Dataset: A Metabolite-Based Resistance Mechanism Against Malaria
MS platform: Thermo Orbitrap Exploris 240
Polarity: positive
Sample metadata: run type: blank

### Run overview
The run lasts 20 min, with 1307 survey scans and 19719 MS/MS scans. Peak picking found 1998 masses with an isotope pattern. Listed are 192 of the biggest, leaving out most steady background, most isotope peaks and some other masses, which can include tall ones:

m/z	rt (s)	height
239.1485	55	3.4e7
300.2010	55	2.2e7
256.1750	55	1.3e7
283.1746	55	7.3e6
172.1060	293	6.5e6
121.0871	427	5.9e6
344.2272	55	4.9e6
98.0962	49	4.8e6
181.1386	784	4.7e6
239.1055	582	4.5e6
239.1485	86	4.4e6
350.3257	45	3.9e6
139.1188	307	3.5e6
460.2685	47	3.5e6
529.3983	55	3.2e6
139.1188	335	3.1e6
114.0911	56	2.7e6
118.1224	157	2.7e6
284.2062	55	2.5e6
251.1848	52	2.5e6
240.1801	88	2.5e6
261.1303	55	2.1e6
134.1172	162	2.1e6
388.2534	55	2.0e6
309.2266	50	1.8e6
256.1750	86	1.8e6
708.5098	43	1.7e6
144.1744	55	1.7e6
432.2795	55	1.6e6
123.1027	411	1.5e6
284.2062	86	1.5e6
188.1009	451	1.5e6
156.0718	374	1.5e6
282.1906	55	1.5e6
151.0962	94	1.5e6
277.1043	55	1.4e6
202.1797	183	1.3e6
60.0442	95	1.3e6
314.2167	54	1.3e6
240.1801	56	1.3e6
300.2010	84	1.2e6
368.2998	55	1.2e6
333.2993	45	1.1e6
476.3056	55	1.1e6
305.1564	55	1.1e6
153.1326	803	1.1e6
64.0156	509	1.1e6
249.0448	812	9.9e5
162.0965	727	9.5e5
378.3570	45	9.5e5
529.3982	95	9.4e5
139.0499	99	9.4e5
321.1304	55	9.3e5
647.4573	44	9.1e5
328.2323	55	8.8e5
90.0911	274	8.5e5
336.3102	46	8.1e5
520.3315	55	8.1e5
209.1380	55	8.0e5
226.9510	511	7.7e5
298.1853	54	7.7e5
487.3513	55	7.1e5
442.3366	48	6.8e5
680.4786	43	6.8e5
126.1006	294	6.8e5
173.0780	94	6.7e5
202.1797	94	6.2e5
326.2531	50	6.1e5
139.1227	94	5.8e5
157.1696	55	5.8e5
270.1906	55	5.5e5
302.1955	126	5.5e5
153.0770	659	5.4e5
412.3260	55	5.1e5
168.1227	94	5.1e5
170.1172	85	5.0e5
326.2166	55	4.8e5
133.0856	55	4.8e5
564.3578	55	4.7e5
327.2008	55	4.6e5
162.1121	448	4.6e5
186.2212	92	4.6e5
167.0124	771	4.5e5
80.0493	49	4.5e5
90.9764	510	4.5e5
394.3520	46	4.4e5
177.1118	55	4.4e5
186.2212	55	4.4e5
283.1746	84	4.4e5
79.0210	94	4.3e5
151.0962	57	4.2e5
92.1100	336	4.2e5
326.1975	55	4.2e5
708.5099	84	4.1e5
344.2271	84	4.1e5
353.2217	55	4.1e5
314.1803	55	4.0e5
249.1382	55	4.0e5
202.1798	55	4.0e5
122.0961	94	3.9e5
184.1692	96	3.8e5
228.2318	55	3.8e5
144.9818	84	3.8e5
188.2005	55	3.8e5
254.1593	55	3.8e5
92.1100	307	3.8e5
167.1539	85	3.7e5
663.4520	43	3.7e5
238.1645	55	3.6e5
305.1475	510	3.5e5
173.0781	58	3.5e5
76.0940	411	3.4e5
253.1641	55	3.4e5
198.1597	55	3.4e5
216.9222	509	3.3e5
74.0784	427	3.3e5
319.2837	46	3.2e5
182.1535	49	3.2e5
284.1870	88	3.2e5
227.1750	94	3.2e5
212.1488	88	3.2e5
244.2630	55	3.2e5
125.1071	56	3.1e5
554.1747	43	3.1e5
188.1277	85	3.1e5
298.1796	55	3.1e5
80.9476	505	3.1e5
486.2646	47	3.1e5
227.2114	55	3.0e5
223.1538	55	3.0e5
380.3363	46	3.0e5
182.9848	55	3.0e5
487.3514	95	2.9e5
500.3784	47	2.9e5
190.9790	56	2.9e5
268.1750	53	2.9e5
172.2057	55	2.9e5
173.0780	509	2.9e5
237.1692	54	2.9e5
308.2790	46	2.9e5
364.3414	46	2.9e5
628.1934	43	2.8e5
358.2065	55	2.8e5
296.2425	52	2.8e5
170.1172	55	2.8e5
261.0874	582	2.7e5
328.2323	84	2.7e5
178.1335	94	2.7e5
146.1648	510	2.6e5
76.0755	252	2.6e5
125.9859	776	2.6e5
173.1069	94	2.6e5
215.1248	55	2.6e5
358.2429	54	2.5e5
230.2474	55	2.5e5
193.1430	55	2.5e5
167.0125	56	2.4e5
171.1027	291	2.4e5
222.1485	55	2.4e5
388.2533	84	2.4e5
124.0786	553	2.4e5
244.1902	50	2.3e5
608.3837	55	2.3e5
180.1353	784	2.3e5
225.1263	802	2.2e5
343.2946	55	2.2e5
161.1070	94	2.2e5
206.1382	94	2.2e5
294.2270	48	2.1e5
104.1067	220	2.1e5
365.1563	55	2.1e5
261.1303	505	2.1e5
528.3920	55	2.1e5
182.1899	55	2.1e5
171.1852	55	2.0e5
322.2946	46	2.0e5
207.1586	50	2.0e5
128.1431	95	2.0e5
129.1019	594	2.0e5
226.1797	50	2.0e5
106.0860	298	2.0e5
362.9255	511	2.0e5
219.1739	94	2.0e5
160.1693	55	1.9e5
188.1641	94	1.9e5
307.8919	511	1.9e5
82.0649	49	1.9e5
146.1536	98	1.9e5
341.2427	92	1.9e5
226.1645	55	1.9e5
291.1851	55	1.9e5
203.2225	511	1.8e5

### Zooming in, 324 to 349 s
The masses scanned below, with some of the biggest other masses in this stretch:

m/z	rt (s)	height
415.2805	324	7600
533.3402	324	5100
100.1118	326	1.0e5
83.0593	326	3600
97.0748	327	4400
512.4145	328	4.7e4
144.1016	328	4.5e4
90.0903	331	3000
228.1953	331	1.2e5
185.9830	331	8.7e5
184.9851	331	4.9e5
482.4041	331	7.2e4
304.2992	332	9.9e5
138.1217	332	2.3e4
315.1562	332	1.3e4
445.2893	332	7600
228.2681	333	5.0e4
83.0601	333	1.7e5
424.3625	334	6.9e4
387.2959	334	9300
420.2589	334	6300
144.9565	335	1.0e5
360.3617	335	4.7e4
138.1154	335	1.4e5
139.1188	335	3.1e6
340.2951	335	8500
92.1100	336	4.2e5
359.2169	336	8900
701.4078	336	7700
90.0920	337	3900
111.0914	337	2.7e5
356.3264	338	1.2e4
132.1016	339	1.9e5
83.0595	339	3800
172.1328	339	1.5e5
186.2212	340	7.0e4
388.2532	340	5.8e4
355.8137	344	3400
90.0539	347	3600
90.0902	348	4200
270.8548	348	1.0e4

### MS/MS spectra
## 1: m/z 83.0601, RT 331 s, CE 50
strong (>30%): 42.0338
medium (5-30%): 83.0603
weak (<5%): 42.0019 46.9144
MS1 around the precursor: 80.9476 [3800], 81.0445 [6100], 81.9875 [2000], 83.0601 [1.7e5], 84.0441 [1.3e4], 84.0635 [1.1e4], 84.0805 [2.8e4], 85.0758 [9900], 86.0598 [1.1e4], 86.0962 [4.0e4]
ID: Ion formula C4H7N2+; adduct and structure open. (p = 0.91).
Fragment ions: 42.0338: C2H4N+ (loss of C2H3N); 83.0603: C4H7N2+ (precursor)

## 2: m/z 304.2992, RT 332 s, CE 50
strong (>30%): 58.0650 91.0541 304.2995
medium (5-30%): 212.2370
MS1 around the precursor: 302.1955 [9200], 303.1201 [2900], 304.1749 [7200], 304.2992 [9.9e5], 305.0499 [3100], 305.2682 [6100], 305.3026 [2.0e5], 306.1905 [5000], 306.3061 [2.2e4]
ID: Benzododecinium, CCCCCCCCCCCC[N+](C)(C)Cc1ccccc1 or a close isomer (C21H38N, [M]+). (p = 0.97).
Fragment ions: 58.0650: C3H8N+; 91.0541: C7H7+; 212.2370: C14H30N+ (loss of C7H8); 304.2995: C21H38N+ (precursor)

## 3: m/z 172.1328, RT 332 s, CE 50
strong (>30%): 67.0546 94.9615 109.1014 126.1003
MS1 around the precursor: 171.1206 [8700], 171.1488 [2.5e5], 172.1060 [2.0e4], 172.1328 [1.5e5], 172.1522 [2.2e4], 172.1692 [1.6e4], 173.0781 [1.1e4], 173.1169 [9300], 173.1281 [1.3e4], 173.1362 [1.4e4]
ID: Ion formula C9H18NO2+; adduct and structure open. (p = 1.00).
Fragment ions: 67.0546: C5H7+; 109.1014: C8H13+ (loss of CH5NO2)

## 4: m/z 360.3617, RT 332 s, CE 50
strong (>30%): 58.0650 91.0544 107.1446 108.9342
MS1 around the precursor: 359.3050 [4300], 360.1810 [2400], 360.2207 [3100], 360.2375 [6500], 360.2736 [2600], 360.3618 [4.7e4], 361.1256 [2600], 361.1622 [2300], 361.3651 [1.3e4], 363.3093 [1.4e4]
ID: Ion formula C25H46N+; adduct and structure open. (p = 0.97).
Fragment ions: 58.0650: C3H8N+; 91.0544: C7H7+

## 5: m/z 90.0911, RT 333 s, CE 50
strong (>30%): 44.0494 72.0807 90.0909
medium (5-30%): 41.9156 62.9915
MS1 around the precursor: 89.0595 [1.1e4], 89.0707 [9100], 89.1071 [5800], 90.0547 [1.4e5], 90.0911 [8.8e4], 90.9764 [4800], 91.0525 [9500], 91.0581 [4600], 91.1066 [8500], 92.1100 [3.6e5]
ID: Likely formula C4H11NO ([M+H]+, ion C4H12NO+). (p = 0.91).
Fragment ions: 44.0494: C2H6N+ (loss of C2H6O); 72.0807: C4H10N+ (loss of H2O); 90.0909: C4H12NO+ (precursor)
Possible structures for C4H11NO [M+H]+ (probability): Dimethylethanolamine, CN(C)CCO, p=0.41; not listed, p=0.59

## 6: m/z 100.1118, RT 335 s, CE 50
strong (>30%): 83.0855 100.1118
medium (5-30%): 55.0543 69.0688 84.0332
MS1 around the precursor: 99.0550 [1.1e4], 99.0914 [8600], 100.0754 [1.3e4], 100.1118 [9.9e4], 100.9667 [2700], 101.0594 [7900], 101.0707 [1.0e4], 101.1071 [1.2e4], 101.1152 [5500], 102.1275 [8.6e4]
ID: Ion formula C6H14N+; adduct and structure open. (p = 1.00). Class: Organonitrogen compounds.
Fragment ions: 55.0543: C4H7+ (loss of C2H7N); 83.0855: C6H11+ (loss of NH3); 100.1118: C6H14N+ (precursor)

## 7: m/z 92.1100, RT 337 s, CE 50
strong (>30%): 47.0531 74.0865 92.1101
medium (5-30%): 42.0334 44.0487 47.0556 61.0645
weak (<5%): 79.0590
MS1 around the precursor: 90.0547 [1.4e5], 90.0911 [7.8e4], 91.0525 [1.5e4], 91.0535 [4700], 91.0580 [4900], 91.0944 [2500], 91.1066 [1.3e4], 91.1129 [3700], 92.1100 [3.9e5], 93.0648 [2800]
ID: Precursor loses C2H7N to 47.0531.

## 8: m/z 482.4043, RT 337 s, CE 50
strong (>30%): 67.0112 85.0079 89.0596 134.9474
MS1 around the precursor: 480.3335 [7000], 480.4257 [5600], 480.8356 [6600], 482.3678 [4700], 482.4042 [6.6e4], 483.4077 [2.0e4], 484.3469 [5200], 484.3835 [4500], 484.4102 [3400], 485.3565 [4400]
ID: Ion formula probably C25H56NO7+. A better scan would help confirm this. Some main peaks are unassigned, so the spectrum may be mixed.

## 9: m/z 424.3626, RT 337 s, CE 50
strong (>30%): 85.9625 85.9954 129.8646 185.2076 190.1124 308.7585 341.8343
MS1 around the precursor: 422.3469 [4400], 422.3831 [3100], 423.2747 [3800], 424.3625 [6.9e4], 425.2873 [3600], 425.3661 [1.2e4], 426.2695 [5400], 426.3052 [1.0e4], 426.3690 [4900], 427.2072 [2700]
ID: Ion formula probably C22H50NO6+. A better scan would help confirm this. Some main peaks are unassigned, so the spectrum may be mixed.

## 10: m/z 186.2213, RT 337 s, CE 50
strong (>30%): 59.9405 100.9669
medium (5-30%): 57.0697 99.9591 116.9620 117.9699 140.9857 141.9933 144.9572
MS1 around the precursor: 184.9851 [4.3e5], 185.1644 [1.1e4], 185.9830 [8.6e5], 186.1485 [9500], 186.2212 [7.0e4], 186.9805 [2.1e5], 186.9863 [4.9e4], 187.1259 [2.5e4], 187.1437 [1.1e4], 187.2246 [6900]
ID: Ion formula probably C12H28N+. A better scan would help confirm this. Some main peaks are unassigned, so the spectrum may be mixed. The spectrum may be mixed.

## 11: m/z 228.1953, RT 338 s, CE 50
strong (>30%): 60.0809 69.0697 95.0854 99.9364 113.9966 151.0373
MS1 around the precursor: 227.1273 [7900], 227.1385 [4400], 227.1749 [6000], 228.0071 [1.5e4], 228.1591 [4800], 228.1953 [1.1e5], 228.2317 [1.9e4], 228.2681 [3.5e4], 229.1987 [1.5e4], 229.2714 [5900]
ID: Ion formula probably C13H26NO2+. (p = 0.86).
Fragment ions: 60.0809: C3H10N+; 69.0697: C5H9+; 95.0854: C7H11+

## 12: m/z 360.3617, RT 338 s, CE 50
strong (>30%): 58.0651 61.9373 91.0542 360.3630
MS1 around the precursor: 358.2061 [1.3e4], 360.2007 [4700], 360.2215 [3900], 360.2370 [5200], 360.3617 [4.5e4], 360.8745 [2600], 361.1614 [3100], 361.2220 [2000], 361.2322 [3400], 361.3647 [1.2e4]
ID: Tentatively Cetalkonium, CCCCCCCCCCCCCCCC[N+](C)(C)Cc1ccccc1 or a related isomer (C25H46N, [M]+). (p = 0.67). Class: Benzene and substituted derivatives.
Fragment ions: 58.0651: C3H8N+; 91.0542: C7H7+; 360.3630: C25H46N+ (precursor)
Possible structures for C25H46N [M]+ (probability): Cetalkonium, CCCCCCCCCCCCCCCC[N+](C)(C)Cc1ccccc1, p=0.49; not listed, p=0.51

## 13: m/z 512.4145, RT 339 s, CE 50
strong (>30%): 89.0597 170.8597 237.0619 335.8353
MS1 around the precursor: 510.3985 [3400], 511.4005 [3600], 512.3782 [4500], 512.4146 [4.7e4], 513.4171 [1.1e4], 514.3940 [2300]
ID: Ion formula probably C26H58NO8+. A better scan would help confirm this.

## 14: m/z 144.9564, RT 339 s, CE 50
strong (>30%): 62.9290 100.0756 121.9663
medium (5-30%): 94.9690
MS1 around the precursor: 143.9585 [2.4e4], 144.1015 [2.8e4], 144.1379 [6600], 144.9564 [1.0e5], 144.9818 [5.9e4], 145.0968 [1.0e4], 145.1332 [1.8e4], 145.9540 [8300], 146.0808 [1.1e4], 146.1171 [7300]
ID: Likely inorganic or metal-containing ion. (p = 0.65)

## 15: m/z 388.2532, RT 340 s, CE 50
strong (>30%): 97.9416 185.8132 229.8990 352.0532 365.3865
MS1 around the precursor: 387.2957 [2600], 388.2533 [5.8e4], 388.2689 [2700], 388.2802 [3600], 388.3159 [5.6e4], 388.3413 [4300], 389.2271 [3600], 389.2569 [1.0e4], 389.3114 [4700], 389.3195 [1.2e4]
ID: Ion formula probably C16H38NO9+. A better scan would help confirm this. Some main peaks are unassigned, so the spectrum may be mixed. The spectrum may be mixed.

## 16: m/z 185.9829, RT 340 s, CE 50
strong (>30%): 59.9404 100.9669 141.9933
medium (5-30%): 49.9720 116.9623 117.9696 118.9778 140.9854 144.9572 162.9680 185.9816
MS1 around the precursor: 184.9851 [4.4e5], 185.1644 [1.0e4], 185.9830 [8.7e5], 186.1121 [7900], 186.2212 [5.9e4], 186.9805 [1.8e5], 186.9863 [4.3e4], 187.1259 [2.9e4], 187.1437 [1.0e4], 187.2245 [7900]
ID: Likely inorganic or metal-containing ion. (p = 0.80)

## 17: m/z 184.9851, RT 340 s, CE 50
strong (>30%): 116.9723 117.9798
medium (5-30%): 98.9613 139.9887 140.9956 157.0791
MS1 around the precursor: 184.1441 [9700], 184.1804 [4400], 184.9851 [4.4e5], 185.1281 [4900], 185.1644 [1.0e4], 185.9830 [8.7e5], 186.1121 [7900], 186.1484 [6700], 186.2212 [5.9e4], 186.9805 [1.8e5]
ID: Likely inorganic or metal-containing ion. (p = 0.80)

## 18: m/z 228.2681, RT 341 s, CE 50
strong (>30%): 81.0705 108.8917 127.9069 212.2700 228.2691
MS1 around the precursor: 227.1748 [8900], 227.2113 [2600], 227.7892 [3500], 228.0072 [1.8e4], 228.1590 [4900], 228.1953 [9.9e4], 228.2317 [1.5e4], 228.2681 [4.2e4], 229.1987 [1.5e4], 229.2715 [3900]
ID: Ion formula C15H34N+; adduct and structure open. A better scan would help confirm this. The spectrum may be mixed.

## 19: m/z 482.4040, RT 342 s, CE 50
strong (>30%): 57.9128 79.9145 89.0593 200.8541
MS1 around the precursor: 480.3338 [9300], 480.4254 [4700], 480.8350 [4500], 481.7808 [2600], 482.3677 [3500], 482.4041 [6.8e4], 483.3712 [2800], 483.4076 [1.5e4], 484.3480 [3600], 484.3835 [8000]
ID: Ion formula probably C25H56NO7+. A better scan would help confirm this. Some main peaks are unassigned, so the spectrum may be mixed.

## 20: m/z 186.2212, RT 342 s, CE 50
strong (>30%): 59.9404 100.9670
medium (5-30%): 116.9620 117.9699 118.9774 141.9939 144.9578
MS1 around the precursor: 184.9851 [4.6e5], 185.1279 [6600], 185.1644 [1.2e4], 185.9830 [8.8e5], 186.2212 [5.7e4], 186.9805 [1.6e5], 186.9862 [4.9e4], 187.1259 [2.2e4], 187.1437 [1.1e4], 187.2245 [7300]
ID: Ion formula probably C12H28N+. A better scan would help confirm this. Some main peaks are unassigned, so the spectrum may be mixed. The spectrum may be mixed.

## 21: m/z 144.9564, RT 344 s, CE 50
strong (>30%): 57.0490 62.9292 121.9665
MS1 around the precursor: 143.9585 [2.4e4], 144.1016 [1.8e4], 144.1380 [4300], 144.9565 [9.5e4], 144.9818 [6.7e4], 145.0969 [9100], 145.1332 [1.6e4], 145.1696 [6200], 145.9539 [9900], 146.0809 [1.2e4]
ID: Likely inorganic or metal-containing ion. (p = 0.80) The spectrum may be mixed.

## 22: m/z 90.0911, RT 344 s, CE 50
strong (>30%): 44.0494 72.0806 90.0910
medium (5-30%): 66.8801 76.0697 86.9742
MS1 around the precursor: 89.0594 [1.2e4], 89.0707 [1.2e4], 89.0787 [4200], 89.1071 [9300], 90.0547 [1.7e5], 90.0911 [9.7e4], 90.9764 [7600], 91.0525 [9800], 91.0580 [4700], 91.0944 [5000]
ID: Likely formula C4H11NO ([M+H]+, ion C4H12NO+). (p = 0.82) Class: Organonitrogen compounds. The spectrum may be mixed.
Fragment ions: 44.0494: C2H6N+ (loss of C2H6O); 72.0806: C4H10N+ (loss of H2O); 90.0910: C4H12NO+ (precursor)
Possible structures for C4H11NO [M+H]+ (probability): Dimethylethanolamine, CN(C)CCO, p=0.41; not listed, p=0.59

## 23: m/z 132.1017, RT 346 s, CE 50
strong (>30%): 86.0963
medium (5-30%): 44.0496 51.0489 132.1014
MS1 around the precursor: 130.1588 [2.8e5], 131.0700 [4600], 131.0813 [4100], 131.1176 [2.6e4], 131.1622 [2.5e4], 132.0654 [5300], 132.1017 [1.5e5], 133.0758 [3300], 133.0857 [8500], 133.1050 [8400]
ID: Likely formula C6H13NO2 ([M+H]+, ion C6H14NO2+). (p = 0.78). Class: Carboxylic acids and derivatives.
Fragment ions: 44.0496: C2H6N+ (loss of C4H8O2); 86.0963: C5H12N+ (loss of CH2O2); 132.1014: C6H14NO2+ (precursor)
Possible structures for C6H13NO2 [M+H]+ (probability): Isoleucine, CCC(C)C(N)C(=O)O, p=0.26; Leucine, CC(C)CC(N)C(=O)O, p=0.04; not listed, p=0.70

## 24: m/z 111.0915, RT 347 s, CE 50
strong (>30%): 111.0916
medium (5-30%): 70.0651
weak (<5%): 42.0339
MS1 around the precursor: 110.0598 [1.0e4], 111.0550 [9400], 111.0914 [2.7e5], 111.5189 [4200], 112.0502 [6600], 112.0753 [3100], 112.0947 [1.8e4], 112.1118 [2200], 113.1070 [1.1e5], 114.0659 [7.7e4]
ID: Ion formula C6H11N2+; adduct and structure open. A better scan would help confirm this. (p = 0.97).
Fragment ions: 42.0339: C2H4N+ (loss of C4H7N); 70.0651: C4H8N+ (loss of C2H3N); 111.0916: C6H11N2+ (precursor)

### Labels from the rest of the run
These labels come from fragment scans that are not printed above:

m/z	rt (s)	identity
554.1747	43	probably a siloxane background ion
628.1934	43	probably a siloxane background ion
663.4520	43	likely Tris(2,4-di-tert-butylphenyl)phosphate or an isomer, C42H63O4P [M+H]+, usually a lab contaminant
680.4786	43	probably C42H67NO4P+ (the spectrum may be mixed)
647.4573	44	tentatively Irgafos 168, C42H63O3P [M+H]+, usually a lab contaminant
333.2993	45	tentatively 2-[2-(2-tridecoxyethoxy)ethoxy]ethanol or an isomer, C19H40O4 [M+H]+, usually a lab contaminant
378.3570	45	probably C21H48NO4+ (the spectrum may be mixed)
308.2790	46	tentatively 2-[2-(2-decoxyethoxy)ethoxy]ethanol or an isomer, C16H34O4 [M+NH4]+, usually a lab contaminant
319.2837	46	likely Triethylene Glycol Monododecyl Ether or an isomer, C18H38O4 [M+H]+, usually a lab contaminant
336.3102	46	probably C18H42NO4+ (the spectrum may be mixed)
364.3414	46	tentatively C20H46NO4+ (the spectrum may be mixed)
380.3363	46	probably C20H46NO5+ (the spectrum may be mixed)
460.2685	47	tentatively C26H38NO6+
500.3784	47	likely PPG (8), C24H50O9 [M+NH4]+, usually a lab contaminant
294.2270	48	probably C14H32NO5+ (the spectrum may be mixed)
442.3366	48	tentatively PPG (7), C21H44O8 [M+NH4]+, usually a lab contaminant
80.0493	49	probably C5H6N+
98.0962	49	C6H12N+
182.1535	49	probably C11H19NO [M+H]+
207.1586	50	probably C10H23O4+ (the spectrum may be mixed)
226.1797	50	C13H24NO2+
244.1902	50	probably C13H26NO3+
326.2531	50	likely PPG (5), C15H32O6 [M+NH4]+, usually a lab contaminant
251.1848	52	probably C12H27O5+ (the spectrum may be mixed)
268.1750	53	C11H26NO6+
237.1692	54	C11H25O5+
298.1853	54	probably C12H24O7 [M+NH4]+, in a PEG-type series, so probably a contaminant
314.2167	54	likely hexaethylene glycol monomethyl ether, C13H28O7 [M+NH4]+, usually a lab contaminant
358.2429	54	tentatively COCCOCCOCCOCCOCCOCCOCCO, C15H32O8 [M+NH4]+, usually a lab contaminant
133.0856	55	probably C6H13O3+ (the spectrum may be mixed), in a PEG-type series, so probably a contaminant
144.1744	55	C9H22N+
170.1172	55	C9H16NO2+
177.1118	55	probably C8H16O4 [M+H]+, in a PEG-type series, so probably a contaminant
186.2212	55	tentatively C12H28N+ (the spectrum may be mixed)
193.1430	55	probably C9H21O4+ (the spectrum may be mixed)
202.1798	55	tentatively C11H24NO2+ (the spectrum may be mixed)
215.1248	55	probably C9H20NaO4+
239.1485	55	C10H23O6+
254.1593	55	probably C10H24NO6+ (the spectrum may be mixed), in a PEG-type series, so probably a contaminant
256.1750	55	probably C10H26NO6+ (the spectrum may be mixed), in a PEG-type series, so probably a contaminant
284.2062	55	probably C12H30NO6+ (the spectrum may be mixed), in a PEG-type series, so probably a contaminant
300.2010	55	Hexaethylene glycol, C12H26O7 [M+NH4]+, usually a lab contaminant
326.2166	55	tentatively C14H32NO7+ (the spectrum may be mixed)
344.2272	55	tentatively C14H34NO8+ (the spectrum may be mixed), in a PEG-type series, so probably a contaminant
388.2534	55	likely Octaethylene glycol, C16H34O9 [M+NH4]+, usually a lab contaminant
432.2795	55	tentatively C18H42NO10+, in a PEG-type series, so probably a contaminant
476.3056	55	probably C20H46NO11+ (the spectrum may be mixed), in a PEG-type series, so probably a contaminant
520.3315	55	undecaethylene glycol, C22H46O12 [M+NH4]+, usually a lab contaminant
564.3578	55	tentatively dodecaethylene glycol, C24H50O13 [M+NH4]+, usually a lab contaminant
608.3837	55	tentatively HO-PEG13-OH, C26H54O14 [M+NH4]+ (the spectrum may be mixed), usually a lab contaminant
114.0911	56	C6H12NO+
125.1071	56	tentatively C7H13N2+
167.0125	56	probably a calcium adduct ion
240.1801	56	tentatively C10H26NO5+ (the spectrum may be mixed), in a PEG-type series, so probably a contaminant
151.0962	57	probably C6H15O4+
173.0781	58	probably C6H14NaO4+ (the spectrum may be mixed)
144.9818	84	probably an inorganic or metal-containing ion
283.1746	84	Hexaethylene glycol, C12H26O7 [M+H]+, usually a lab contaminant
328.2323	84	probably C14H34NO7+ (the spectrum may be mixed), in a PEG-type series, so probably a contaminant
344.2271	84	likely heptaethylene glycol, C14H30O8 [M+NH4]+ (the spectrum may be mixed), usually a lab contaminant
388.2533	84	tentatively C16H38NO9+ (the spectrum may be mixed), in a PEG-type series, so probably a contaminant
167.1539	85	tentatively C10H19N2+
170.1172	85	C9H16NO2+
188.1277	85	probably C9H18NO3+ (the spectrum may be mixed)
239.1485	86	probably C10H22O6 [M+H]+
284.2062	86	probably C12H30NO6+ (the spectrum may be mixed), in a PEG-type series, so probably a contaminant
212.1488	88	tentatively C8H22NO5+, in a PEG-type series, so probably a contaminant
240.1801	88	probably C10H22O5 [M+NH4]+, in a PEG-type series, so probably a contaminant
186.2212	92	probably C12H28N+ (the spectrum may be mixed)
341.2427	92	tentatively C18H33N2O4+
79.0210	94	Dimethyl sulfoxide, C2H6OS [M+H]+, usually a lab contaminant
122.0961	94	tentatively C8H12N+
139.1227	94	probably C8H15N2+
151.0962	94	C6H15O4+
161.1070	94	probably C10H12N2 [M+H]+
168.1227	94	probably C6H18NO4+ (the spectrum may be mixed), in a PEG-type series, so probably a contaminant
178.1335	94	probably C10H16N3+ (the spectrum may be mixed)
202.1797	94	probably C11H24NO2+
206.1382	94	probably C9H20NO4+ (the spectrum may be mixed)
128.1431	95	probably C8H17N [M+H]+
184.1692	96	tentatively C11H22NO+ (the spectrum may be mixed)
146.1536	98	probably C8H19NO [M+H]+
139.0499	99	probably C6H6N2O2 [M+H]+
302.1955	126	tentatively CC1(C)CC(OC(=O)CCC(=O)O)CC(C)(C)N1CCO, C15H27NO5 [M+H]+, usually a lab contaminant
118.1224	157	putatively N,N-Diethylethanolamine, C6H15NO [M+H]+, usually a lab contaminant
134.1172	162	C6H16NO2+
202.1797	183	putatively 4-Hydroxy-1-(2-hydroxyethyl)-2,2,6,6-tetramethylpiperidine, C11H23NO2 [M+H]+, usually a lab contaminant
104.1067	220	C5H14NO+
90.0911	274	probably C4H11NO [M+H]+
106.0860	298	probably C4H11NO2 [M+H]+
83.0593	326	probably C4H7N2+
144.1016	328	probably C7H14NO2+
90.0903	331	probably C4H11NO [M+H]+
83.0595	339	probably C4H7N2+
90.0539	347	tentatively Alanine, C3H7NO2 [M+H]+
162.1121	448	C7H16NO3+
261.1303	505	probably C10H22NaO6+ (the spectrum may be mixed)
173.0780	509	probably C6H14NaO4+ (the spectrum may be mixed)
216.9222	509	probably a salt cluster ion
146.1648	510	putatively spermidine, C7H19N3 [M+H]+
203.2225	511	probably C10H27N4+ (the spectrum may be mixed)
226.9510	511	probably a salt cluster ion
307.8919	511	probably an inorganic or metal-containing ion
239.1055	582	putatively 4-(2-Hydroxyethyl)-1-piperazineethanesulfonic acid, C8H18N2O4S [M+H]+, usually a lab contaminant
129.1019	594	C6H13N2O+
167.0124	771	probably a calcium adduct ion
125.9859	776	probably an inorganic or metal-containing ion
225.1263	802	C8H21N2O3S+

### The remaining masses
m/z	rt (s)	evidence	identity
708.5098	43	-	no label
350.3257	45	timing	probably [M+NH4]+ of the molecule that gives 333.2993 (tentatively 2-[2-(2-tridecoxyethoxy)ethoxy]ethanol or an isomer), usually a lab contaminant
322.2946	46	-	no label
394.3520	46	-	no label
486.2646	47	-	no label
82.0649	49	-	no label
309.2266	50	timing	probably [M+H]+ of the molecule that gives 326.2531 (likely PPG (5)), usually a lab contaminant
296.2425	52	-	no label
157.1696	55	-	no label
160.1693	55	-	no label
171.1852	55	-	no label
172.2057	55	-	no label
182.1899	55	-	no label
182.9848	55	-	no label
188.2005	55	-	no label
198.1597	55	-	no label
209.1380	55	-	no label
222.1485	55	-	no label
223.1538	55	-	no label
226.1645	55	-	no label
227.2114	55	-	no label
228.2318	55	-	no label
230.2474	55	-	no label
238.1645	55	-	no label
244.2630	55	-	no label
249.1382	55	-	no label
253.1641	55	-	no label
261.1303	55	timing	probably [M+Na]+ of the molecule that gives 239.1485 (C10H22O6)
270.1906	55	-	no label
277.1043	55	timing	probably [M+K]+ of the molecule that gives 239.1485 (C10H22O6)
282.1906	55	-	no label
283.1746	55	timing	probably [M+H]+ of the molecule that gives 300.2010 (Hexaethylene glycol), usually a lab contaminant
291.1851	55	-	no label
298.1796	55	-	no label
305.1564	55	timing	probably [M+Na]+ of the molecule that gives 300.2010 (Hexaethylene glycol), usually a lab contaminant
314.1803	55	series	probably an ethoxylated polymer, in a series with steps of C2H4O
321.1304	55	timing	probably [M+K]+ of the molecule that gives 300.2010 (Hexaethylene glycol), usually a lab contaminant
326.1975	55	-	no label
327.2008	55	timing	probably [M+H]+ of the molecule that gives 344.2272 (tentatively C14H30O8), in a PEG-type series, so probably a contaminant
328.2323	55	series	probably an ethoxylated polymer, in a series with steps of C2H4O
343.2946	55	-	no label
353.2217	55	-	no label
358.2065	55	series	probably an ethoxylated polymer, in a series with steps of C2H4O
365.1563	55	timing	probably [M+K]+ of the molecule that gives 344.2272 (tentatively C14H30O8), in a PEG-type series, so probably a contaminant
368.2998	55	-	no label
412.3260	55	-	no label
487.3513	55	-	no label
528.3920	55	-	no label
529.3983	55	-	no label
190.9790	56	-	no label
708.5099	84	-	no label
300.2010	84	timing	probably [M+NH4]+ of the molecule that gives 283.1746 (Hexaethylene glycol), usually a lab contaminant
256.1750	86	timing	probably [M+NH4]+ of the molecule that gives 239.1485 (C10H22O6)
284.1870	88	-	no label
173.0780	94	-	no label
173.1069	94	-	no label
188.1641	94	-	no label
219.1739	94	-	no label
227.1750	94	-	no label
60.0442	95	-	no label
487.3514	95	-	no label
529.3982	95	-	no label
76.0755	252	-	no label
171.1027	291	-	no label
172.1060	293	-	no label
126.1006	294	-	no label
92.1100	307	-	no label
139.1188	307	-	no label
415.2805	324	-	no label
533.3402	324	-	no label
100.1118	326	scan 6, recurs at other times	C6H14N+ (perhaps background, or a peak's tail)
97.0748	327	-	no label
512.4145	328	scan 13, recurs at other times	tentatively C26H58NO8+ (perhaps background, or a peak's tail)
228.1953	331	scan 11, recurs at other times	tentatively C13H26NO2+ (perhaps background, or a peak's tail)
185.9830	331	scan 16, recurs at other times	probably an inorganic or metal-containing ion (perhaps background, or a peak's tail)
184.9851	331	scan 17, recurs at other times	probably an inorganic or metal-containing ion (perhaps background, or a peak's tail)
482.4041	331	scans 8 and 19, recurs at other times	tentatively C25H56NO7+ (the spectrum may be mixed) (perhaps background, or a peak's tail)
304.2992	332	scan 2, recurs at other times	Benzododecinium or an isomer, C21H38N [M]+, usually a lab contaminant (perhaps background, or a peak's tail)
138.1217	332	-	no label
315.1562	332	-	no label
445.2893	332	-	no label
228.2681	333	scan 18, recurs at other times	probably C15H34N+ (the spectrum may be mixed) (perhaps background, or a peak's tail)
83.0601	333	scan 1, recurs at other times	C4H7N2+ (perhaps background, or a peak's tail)
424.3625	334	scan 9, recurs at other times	tentatively C22H50NO6+ (the spectrum may be mixed) (perhaps background, or a peak's tail)
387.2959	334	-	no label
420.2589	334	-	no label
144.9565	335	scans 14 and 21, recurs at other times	probably an inorganic or metal-containing ion (perhaps background, or a peak's tail)
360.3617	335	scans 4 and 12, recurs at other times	tentatively Cetalkonium or an isomer, C25H46N [M]+, usually a lab contaminant (perhaps background, or a peak's tail)
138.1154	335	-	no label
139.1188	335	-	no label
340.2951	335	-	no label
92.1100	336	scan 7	no label
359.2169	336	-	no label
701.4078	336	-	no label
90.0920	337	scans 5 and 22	probably C4H11NO [M+H]+
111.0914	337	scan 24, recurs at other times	probably C6H11N2+ (perhaps background, or a peak's tail)
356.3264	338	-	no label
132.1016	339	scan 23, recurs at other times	probably C6H13NO2 [M+H]+ (perhaps background, or a peak's tail)
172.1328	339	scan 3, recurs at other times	C9H18NO2+ (perhaps background, or a peak's tail)
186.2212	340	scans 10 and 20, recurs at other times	tentatively C12H28N+ (the spectrum may be mixed) (perhaps background, or a peak's tail)
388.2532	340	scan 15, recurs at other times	tentatively C16H38NO9+ (the spectrum may be mixed) (perhaps background, or a peak's tail)
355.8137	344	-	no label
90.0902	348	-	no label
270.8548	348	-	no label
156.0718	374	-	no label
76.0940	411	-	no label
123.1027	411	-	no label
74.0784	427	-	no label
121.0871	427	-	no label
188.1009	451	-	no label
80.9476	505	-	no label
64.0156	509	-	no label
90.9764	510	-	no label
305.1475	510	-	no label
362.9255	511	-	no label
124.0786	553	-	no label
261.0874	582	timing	probably [M+Na]+ of the molecule that gives 239.1055 (C8H18N2O4S), usually a lab contaminant
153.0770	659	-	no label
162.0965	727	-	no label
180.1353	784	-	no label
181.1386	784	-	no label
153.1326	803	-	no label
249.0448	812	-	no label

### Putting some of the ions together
- At 45 s, 2 masses probably come from one molecule, tentatively 2-[2-(2-tridecoxyethoxy)ethoxy]ethanol or an isomer (C19H40O4), usually a lab contaminant: 333.2993 [M+H]+ and 350.3257 [M+NH4]+.
- At 50 s, 2 masses probably come from one molecule, likely PPG (5) (C15H32O6), usually a lab contaminant: 326.2531 [M+NH4]+ and 309.2266 [M+H]+.
- At 55 s, 4 masses probably come from one molecule, Hexaethylene glycol (C12H26O7), usually a lab contaminant: 300.2010 [M+NH4]+, 283.1746 [M+H]+, 305.1564 [M+Na]+ and 321.1304 [M+K]+.
- At 55 s, 3 masses probably come from one molecule, C10H22O6: 239.1485 [M+H]+, 261.1303 [M+Na]+ and 277.1043 [M+K]+.
- At 55 s, 3 masses probably come from one molecule, C14H30O8, in a PEG-type series, so probably a contaminant: 344.2272 [M+NH4]+, 327.2008 [M+H]+ and 365.1563 [M+K]+.
- At 84 s, 2 masses probably come from one molecule, Hexaethylene glycol (C12H26O7), usually a lab contaminant: 283.1746 [M+H]+ and 300.2010 [M+NH4]+.
- At 86 s, 2 masses probably come from one molecule, C10H22O6: 239.1485 [M+H]+ and 256.1750 [M+NH4]+.
- At 582 s, 2 masses probably come from one molecule, putatively 4-(2-Hydroxyethyl)-1-piperazineethanesulfonic acid (C8H18N2O4S), usually a lab contaminant: 239.1055 [M+H]+ and 261.0874 [M+Na]+.